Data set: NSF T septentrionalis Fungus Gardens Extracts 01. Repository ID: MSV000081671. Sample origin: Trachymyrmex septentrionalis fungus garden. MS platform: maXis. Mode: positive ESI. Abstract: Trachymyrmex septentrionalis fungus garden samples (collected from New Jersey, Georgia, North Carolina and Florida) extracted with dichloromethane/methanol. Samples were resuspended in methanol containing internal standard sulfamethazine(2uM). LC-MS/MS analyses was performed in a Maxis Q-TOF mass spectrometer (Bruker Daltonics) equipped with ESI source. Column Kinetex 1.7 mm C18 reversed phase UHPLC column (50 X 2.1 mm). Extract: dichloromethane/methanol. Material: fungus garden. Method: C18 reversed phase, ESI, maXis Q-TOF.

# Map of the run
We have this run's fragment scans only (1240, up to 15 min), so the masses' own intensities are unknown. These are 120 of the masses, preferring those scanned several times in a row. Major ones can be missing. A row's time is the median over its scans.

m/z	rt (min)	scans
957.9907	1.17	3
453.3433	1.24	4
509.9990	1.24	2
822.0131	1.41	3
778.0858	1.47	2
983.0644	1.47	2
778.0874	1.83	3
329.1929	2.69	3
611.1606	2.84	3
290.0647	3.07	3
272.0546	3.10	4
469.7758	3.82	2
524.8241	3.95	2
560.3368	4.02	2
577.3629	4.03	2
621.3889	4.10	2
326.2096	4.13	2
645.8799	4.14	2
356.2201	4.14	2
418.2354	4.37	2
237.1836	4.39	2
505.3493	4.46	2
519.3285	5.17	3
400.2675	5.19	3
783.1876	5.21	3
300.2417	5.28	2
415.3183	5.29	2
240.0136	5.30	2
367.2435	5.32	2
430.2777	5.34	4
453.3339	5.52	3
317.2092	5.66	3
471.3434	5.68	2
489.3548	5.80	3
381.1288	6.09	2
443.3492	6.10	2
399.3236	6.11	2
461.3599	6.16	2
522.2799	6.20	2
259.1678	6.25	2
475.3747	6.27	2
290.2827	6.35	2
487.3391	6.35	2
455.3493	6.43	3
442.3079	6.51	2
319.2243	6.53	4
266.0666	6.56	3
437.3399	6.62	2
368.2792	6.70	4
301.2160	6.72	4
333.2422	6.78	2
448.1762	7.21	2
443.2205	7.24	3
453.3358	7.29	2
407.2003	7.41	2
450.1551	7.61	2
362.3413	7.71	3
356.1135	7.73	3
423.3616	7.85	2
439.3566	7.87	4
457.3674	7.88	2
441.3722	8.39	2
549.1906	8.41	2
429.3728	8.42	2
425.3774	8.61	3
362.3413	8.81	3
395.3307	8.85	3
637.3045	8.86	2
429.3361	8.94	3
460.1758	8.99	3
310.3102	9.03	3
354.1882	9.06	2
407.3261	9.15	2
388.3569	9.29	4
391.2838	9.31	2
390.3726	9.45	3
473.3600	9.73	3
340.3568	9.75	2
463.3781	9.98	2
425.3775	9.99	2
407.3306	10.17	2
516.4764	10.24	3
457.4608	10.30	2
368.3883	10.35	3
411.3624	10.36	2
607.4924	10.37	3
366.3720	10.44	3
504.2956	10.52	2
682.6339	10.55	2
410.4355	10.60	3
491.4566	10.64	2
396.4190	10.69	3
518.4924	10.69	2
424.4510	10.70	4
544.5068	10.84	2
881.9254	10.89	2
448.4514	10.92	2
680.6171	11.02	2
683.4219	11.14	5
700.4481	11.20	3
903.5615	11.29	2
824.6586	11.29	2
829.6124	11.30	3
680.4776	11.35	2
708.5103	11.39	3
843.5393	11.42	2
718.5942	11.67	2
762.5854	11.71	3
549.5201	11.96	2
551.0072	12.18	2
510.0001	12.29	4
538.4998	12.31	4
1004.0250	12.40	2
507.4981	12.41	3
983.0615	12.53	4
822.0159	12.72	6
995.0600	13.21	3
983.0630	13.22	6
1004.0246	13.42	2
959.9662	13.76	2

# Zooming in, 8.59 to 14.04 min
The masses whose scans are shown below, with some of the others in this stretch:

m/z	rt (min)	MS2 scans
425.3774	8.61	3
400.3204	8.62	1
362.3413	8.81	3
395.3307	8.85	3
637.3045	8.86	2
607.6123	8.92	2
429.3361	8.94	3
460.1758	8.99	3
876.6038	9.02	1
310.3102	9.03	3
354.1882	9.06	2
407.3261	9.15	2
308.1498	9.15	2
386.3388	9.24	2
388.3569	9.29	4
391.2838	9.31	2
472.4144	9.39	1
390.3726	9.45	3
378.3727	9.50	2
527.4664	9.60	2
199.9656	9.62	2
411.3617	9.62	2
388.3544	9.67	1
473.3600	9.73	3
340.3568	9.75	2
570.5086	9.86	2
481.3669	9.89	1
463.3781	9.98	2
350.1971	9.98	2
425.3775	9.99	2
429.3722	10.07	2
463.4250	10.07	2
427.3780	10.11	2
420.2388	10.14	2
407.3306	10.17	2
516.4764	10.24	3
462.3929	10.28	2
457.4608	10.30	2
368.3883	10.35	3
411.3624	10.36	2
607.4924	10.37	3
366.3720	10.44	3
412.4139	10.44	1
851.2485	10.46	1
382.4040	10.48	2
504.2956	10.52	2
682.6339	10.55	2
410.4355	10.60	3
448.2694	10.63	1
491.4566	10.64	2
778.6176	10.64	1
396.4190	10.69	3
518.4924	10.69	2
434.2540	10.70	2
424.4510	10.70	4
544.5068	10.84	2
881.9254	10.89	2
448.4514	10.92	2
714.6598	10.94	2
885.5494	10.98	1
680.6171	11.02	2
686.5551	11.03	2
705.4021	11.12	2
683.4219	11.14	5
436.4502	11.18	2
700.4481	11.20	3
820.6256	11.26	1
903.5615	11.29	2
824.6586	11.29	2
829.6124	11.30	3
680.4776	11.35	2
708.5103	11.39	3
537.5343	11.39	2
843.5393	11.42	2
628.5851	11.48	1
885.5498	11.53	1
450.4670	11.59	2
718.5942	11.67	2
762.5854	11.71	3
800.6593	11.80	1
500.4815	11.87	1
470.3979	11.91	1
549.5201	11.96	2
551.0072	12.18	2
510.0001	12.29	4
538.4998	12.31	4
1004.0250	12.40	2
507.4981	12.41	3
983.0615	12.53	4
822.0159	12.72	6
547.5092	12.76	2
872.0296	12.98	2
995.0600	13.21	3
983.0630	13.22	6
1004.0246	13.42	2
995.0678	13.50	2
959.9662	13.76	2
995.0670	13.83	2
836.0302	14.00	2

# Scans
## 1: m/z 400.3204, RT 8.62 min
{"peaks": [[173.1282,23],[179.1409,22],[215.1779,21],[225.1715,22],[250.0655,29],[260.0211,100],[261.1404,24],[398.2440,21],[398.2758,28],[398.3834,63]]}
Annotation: Ion formula probably C26H42NO2+. Much of the strong signal is not assigned to this ion.

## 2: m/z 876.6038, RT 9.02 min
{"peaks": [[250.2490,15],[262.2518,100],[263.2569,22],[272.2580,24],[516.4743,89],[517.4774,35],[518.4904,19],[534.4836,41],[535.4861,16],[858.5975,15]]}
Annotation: A weak lead: Hex2Cer 34:2;O3, C46H85NO14, [M+H]+. Estimated probability 0.51.
Assigned peaks: 262.2518: C18H32N+; 272.2580: C16H34NO2+; 518.4904: C34H64NO2+

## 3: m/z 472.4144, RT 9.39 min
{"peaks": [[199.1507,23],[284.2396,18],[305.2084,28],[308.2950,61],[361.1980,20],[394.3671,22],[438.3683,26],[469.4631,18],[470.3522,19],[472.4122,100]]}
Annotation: Ion formula probably C31H54NO2+. Much of the strong signal is not assigned to this ion.

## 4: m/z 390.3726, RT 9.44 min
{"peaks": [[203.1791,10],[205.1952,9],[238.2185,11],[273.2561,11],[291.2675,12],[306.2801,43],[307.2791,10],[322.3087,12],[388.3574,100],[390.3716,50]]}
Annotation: Ion formula probably C26H48NO+.

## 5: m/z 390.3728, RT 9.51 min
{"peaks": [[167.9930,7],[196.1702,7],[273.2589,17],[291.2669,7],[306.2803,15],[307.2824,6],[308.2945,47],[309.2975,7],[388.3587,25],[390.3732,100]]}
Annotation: C26H48NO+; most likely C26H47NO as [M+H]+. No structure assigned. Estimated probability 0.88.
Assigned peaks: 196.1702: C12H22NO+; 291.2669: C20H35O+ loss of C6H13N; 306.2803: C20H36NO+ loss of C6H12; 308.2945: C20H38NO+ loss of C6H10; 390.3732: C26H48NO+ (precursor)

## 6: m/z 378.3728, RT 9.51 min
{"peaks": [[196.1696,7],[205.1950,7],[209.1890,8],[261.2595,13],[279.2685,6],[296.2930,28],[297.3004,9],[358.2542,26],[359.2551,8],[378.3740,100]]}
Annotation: Ion formula probably C25H48NO+.

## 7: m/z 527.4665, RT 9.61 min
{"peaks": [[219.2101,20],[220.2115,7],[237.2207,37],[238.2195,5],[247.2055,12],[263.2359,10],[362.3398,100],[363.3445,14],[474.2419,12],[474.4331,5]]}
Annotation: Ion formula probably C32H63O5+.

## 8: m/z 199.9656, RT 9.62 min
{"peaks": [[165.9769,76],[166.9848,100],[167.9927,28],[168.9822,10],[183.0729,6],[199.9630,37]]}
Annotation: C7H6NS3+; most likely C7H5NS3 as [M+H]+. No structure assigned. A better scan would help confirm this. Estimated probability 0.79.
Assigned peaks: 165.9769: C7H4NS2+ loss of H2S; 166.9848: C7H5NS2+•; 167.9927: C7H6NS2+ loss of S
Possible structures for C7H5NS3 [M+H]+ (probability): 2-(disulfanyl)-1,3-benzothiazole, SSc1nc2ccccc2s1, p=0.21; not listed, p=0.79

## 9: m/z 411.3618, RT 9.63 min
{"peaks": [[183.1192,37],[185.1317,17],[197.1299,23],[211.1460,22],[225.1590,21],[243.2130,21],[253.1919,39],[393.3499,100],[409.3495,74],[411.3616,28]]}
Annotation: [M+H]+ of C29H46O; best candidate, uncertain: 4,4-Dimethylcholesta-8,14,24-trienol, CC(C)=CCCC(C)C1CC=C2C3=C(CCC21C)C1(C)CCC(O)C(C)(C)C1CC3.

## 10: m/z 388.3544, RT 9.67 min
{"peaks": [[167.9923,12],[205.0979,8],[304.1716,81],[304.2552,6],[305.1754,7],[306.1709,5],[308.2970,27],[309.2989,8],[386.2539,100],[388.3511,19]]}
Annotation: Composition C24H47NNaO+; not identified further. Another ion of the same compound would help confirm this. Much of the strong signal is not assigned to this ion.

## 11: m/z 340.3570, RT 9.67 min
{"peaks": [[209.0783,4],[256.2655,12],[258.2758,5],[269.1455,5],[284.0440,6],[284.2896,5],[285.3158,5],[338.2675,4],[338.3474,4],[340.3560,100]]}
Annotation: Composition C22H46NO+; not identified further. A better scan would help confirm this.

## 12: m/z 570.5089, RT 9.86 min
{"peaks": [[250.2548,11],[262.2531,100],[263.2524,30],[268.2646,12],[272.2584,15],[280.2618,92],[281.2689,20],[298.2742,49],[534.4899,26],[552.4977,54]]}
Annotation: Composition C34H68NO5+; not identified further. A better scan would help confirm this. Estimated probability 0.93.
Assigned peaks: 262.2531: C18H32N+; 272.2584: C16H34NO2+; 298.2742: C18H36NO2+; 534.4899: C34H64NO3+ loss of 2 H2O; 552.4977: C34H66NO4+ loss of H2O

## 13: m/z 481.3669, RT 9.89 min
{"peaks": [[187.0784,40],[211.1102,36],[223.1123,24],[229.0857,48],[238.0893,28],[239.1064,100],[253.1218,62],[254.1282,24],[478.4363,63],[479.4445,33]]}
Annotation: No annotation.

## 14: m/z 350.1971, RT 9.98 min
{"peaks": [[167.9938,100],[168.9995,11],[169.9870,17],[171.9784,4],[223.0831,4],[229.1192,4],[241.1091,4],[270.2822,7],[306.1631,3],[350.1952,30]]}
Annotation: C20H32NS2+; most likely C20H31NS2 as [M+H]+. No structure assigned. Estimated probability 0.82. Class: Benzothiazoles. A better scan would help confirm this.
Assigned peaks: 167.9938: C7H6NS2+; 350.1952: C20H32NS2+ (precursor)
Possible structures for C20H31NS2 [M+H]+ (probability): CCCCCCCCCCCCCSc1nc2ccccc2s1 (in silico), p=0.12; not listed, p=0.88

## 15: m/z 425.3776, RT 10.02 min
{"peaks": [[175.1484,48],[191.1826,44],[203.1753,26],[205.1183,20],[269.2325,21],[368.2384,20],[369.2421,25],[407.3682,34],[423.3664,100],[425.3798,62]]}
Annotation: Ion formula probably C30H49O+. Much of the strong signal is not assigned to this ion.

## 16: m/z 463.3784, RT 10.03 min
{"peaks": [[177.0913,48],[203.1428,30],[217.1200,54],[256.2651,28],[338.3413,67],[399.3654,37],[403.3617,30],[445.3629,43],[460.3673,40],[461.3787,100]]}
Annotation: Ion formula probably C29H51O4+. Much of the strong signal is not assigned to this ion.

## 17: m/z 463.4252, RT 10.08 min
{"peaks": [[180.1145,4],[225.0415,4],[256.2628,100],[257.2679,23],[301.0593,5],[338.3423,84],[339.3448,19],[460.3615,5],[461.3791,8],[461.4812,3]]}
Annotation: Formula candidates: C29H55N2O2+, score 0.59. The first would be C29H54N2O2 as [M+H]+. Under C29H55N2O2+: peaks explained: 338.3423 C22H44NO+, 256.2628 C16H34NO+.

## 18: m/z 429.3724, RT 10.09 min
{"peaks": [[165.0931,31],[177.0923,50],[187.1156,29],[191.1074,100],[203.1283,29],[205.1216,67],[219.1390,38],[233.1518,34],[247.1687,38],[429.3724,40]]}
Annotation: Composition C29H49O2+; not identified further.

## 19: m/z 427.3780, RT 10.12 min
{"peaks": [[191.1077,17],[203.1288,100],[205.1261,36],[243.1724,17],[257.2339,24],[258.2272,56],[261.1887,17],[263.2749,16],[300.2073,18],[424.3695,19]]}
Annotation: Composition C26H51O4+; not identified further. A better scan would help confirm this. Much of the strong signal is not assigned to this ion.

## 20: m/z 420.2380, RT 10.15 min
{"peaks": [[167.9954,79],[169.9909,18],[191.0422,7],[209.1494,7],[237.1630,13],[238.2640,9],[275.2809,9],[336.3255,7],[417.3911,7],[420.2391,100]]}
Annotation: Ion formula probably C24H38NOS2+. A better scan would help confirm this.

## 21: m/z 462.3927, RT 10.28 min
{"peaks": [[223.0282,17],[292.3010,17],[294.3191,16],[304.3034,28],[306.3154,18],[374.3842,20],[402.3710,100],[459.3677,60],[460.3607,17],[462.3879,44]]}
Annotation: Ion formula probably C29H52NO3+. A better scan would help confirm this.

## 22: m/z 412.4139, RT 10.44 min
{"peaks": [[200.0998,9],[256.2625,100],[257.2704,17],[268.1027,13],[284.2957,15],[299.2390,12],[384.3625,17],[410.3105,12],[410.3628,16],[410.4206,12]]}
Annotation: Ion formula probably C26H54NO2+. Estimated probability 0.79.
Assigned peaks: 256.2625: C16H34NO+; 284.2957: C18H38NO+

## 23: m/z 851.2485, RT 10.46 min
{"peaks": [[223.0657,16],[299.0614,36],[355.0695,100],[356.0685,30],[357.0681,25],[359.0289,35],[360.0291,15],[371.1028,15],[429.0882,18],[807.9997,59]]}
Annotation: Likely siloxane background ion. Estimated probability 0.95.

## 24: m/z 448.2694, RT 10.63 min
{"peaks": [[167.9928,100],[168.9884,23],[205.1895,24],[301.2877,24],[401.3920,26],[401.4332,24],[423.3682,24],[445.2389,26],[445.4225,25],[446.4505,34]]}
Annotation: Ion formula probably C25H38NO6+. Much of the strong signal is not assigned to this ion.

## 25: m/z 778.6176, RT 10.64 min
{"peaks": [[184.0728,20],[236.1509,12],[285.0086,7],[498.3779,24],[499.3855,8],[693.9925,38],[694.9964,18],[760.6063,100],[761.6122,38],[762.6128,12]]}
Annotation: Ion formula probably C46H84NO8+. Estimated probability 0.59.
Assigned peaks: 498.3779: C28H52NO6+; 760.6063: C46H82NO7+ loss of H2O

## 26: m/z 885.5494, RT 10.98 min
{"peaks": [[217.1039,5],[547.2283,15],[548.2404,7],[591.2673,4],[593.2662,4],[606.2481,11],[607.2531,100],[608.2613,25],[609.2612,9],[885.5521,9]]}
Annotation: C55H73N4O6+; most likely C55H72N4O6 as [M+H]+. No structure assigned. Estimated probability 0.85. Class: Tetrapyrroles and derivatives.
Assigned peaks: 548.2404: C35H34NO5+; 606.2481: C35H34N4O6+•; 607.2531: C35H35N4O6+; 608.2613: C35H36N4O6+•; 885.5521: C55H73N4O6+ (precursor)

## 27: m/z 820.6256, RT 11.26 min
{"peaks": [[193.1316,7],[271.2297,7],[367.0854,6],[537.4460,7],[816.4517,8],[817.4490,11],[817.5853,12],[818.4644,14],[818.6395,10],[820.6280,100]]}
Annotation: Ion formula probably C46H87NNaO9+. Another ion of the same compound would help confirm this.

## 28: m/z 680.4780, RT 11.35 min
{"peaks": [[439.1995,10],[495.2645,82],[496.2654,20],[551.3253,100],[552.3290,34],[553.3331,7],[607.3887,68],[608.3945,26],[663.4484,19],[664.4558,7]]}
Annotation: [M+NH4]+ of C42H63O4P, probably Tris(2,4-di-tert-butylphenyl)phosphate, CC(C)(C)c1ccc(OP(=O)(Oc2ccc(C(C)(C)C)cc2C(C)(C)C)Oc2ccc(C(C)(C)C)cc2C(C)(C)C)c(C(C)(C)C)c1. Estimated probability 0.80. Class: Organic phosphoric acids and derivatives.
Assigned peaks: 495.2645: C30H40O4P+; 551.3253: C34H48O4P+; 607.3887: C38H56O4P+ loss of C4H11N
Possible structures for C42H63O4P [M+NH4]+ (probability): Tris(2,4-di-tert-butylphenyl)phosphate, CC(C)(C)c1ccc(OP(=O)(Oc2ccc(C(C)(C)C)cc2C(C)(C)C)Oc2ccc(C(C)(C)C)cc2C(C)(C)C)c(C(C)(C)C)c1, p=0.80; not listed, p=0.20

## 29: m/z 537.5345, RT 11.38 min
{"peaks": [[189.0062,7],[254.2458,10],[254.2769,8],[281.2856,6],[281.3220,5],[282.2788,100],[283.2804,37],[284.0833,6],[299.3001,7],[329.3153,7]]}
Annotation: Composition C34H69N2O2+; not identified further. A better scan would help confirm this. Estimated probability 0.92.
Assigned peaks: 282.2788: C18H36NO+; 329.3153: C19H41N2O2+
Possible structures for C34H68N2O2 [M+H]+ (probability): N-[2-(hexadecanoylamino)ethyl]hexadecanamide, CCCCCCCCCCCCCCCC(=O)NCCNC(=O)CCCCCCCCCCCCCCC, p=0.28; 2-hexyl-N-[2-(2-hexyldecanoylamino)ethyl]decanamide, CCCCCCCCC(CCCCCC)C(=O)NCCNC(=O)C(CCCCCC)CCCCCCCC, p=0.06; not listed, p=0.66

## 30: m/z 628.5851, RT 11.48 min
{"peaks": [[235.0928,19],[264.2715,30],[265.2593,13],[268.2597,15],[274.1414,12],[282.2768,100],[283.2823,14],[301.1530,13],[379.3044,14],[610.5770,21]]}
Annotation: Ion formula probably C38H78NO5+. Much of the strong signal is not assigned to this ion.

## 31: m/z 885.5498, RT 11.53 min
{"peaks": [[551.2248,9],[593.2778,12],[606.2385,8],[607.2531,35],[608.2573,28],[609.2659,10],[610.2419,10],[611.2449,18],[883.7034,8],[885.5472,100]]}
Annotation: Ion formula probably C55H73N4O6+.

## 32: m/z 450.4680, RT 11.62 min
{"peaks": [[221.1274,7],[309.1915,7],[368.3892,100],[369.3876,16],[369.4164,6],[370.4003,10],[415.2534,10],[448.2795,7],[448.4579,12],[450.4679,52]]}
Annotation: C30H60NO+; most likely C30H59NO as [M+H]+. No structure assigned. Estimated probability 0.71. Class: Fatty Acyls. A better scan would help confirm this.
Assigned peaks: 368.3892: C24H50NO+ loss of C6H10; 450.4679: C30H60NO+ (precursor)

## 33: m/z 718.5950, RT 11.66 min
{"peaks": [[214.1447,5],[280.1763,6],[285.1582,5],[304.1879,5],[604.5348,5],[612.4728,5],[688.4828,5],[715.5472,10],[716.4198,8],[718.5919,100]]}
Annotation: Composition C42H81NNaO6+; not identified further. Another ion of the same compound would help confirm this.

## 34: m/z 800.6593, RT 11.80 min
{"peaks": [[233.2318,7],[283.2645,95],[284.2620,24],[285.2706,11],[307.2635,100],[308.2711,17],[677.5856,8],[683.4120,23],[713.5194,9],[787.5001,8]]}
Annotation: A weak lead: HexCer 40:0;O4, C46H91NO10, [M+H-H2O]+.

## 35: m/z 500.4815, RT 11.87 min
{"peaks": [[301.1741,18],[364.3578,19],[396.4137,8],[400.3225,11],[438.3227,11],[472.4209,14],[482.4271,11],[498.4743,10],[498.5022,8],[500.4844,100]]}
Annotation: Ion formula probably C34H62NO+.

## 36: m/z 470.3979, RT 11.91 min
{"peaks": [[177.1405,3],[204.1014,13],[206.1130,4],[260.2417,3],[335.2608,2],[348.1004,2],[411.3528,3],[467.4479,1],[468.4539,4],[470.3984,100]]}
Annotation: Ion formula probably C31H52NO2+.

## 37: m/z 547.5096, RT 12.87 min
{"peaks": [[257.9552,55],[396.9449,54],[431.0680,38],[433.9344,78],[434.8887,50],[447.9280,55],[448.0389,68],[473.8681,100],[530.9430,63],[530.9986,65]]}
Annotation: Likely inorganic or metal-containing ion. Estimated probability 0.65.

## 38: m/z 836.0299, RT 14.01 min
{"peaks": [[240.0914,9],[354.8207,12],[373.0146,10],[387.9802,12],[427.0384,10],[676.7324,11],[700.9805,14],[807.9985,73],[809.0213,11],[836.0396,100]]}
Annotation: Neutral losses: HCN to 809.0213, C2H4 to 807.9985.

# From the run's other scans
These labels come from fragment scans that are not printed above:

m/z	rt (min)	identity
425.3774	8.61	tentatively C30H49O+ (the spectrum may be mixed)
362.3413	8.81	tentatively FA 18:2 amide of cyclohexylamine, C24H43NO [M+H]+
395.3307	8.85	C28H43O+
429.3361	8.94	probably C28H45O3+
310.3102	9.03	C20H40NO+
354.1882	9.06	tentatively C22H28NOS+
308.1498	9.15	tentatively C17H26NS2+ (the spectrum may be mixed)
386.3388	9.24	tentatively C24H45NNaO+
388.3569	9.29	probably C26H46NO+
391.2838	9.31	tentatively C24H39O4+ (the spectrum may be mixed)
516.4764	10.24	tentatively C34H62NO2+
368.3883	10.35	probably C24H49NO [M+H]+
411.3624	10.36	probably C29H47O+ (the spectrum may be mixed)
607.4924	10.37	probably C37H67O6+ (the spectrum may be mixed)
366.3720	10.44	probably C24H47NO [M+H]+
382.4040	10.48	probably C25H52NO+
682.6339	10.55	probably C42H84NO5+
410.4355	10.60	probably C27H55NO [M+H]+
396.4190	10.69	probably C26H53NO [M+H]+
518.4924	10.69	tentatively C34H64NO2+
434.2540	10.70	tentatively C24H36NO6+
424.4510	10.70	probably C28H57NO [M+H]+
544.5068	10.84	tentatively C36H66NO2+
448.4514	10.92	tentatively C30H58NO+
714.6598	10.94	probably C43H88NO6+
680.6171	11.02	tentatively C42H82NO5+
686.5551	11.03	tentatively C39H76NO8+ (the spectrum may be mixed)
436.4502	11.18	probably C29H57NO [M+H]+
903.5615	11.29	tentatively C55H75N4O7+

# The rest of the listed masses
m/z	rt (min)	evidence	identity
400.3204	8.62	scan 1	tentatively C26H42NO2+ (the spectrum may be mixed)
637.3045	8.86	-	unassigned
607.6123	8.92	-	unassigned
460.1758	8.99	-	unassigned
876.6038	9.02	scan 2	tentatively Hex2Cer 34:2;O3, C46H85NO14 [M+H]+
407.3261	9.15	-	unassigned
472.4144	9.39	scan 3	tentatively C31H54NO2+ (the spectrum may be mixed)
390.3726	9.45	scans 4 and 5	probably C26H47NO [M+H]+
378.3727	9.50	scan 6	tentatively C25H48NO+
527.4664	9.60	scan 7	tentatively C32H63O5+
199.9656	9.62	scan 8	probably C7H5NS3 [M+H]+
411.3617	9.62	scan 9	tentatively 4,4-Dimethylcholesta-8,14,24-trienol, C29H46O [M+H]+
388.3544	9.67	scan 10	probably C24H47NNaO+ (the spectrum may be mixed)
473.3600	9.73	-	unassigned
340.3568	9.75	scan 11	probably C22H46NO+
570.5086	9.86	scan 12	probably C34H68NO5+
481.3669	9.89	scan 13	unassigned
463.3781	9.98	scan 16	tentatively C29H51O4+ (the spectrum may be mixed)
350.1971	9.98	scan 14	probably C20H31NS2 [M+H]+
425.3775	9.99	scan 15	tentatively C30H49O+ (the spectrum may be mixed)
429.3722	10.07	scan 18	probably C29H49O2+
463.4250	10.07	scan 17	unassigned
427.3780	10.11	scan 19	probably C26H51O4+ (the spectrum may be mixed)
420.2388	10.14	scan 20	tentatively C24H38NOS2+
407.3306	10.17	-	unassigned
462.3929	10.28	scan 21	tentatively C29H52NO3+
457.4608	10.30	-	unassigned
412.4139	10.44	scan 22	tentatively C26H54NO2+
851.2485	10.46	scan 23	probably a siloxane background ion
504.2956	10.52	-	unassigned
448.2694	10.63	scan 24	tentatively C25H38NO6+ (the spectrum may be mixed)
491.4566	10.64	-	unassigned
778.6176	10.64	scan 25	tentatively C46H84NO8+
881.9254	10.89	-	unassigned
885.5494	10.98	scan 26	probably C55H72N4O6 [M+H]+
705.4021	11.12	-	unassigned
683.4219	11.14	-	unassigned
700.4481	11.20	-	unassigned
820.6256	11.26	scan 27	tentatively C46H87NNaO9+
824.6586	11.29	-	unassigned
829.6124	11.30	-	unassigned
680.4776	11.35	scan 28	likely Tris(2,4-di-tert-butylphenyl)phosphate, C42H63O4P [M+NH4]+, usually a lab contaminant
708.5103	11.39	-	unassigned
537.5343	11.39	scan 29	probably C34H69N2O2+
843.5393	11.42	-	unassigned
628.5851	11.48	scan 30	tentatively C38H78NO5+ (the spectrum may be mixed)
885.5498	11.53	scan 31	tentatively C55H73N4O6+
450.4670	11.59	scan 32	probably C30H59NO [M+H]+
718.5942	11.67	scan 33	probably C42H81NNaO6+
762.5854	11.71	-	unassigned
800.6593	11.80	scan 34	tentatively HexCer 40:0;O4, C46H91NO10 [M+H-H2O]+
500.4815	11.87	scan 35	tentatively C34H62NO+
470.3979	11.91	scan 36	tentatively C31H52NO2+
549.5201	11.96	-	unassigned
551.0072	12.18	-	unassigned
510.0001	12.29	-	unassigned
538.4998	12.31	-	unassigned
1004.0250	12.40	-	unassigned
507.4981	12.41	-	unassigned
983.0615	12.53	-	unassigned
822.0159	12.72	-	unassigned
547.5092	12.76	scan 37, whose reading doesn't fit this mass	unassigned
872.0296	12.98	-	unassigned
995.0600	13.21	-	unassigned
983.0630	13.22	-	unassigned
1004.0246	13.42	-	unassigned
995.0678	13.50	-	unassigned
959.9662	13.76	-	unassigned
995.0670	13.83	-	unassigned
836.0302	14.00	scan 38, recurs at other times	unassigned (perhaps background, or a peak's tail)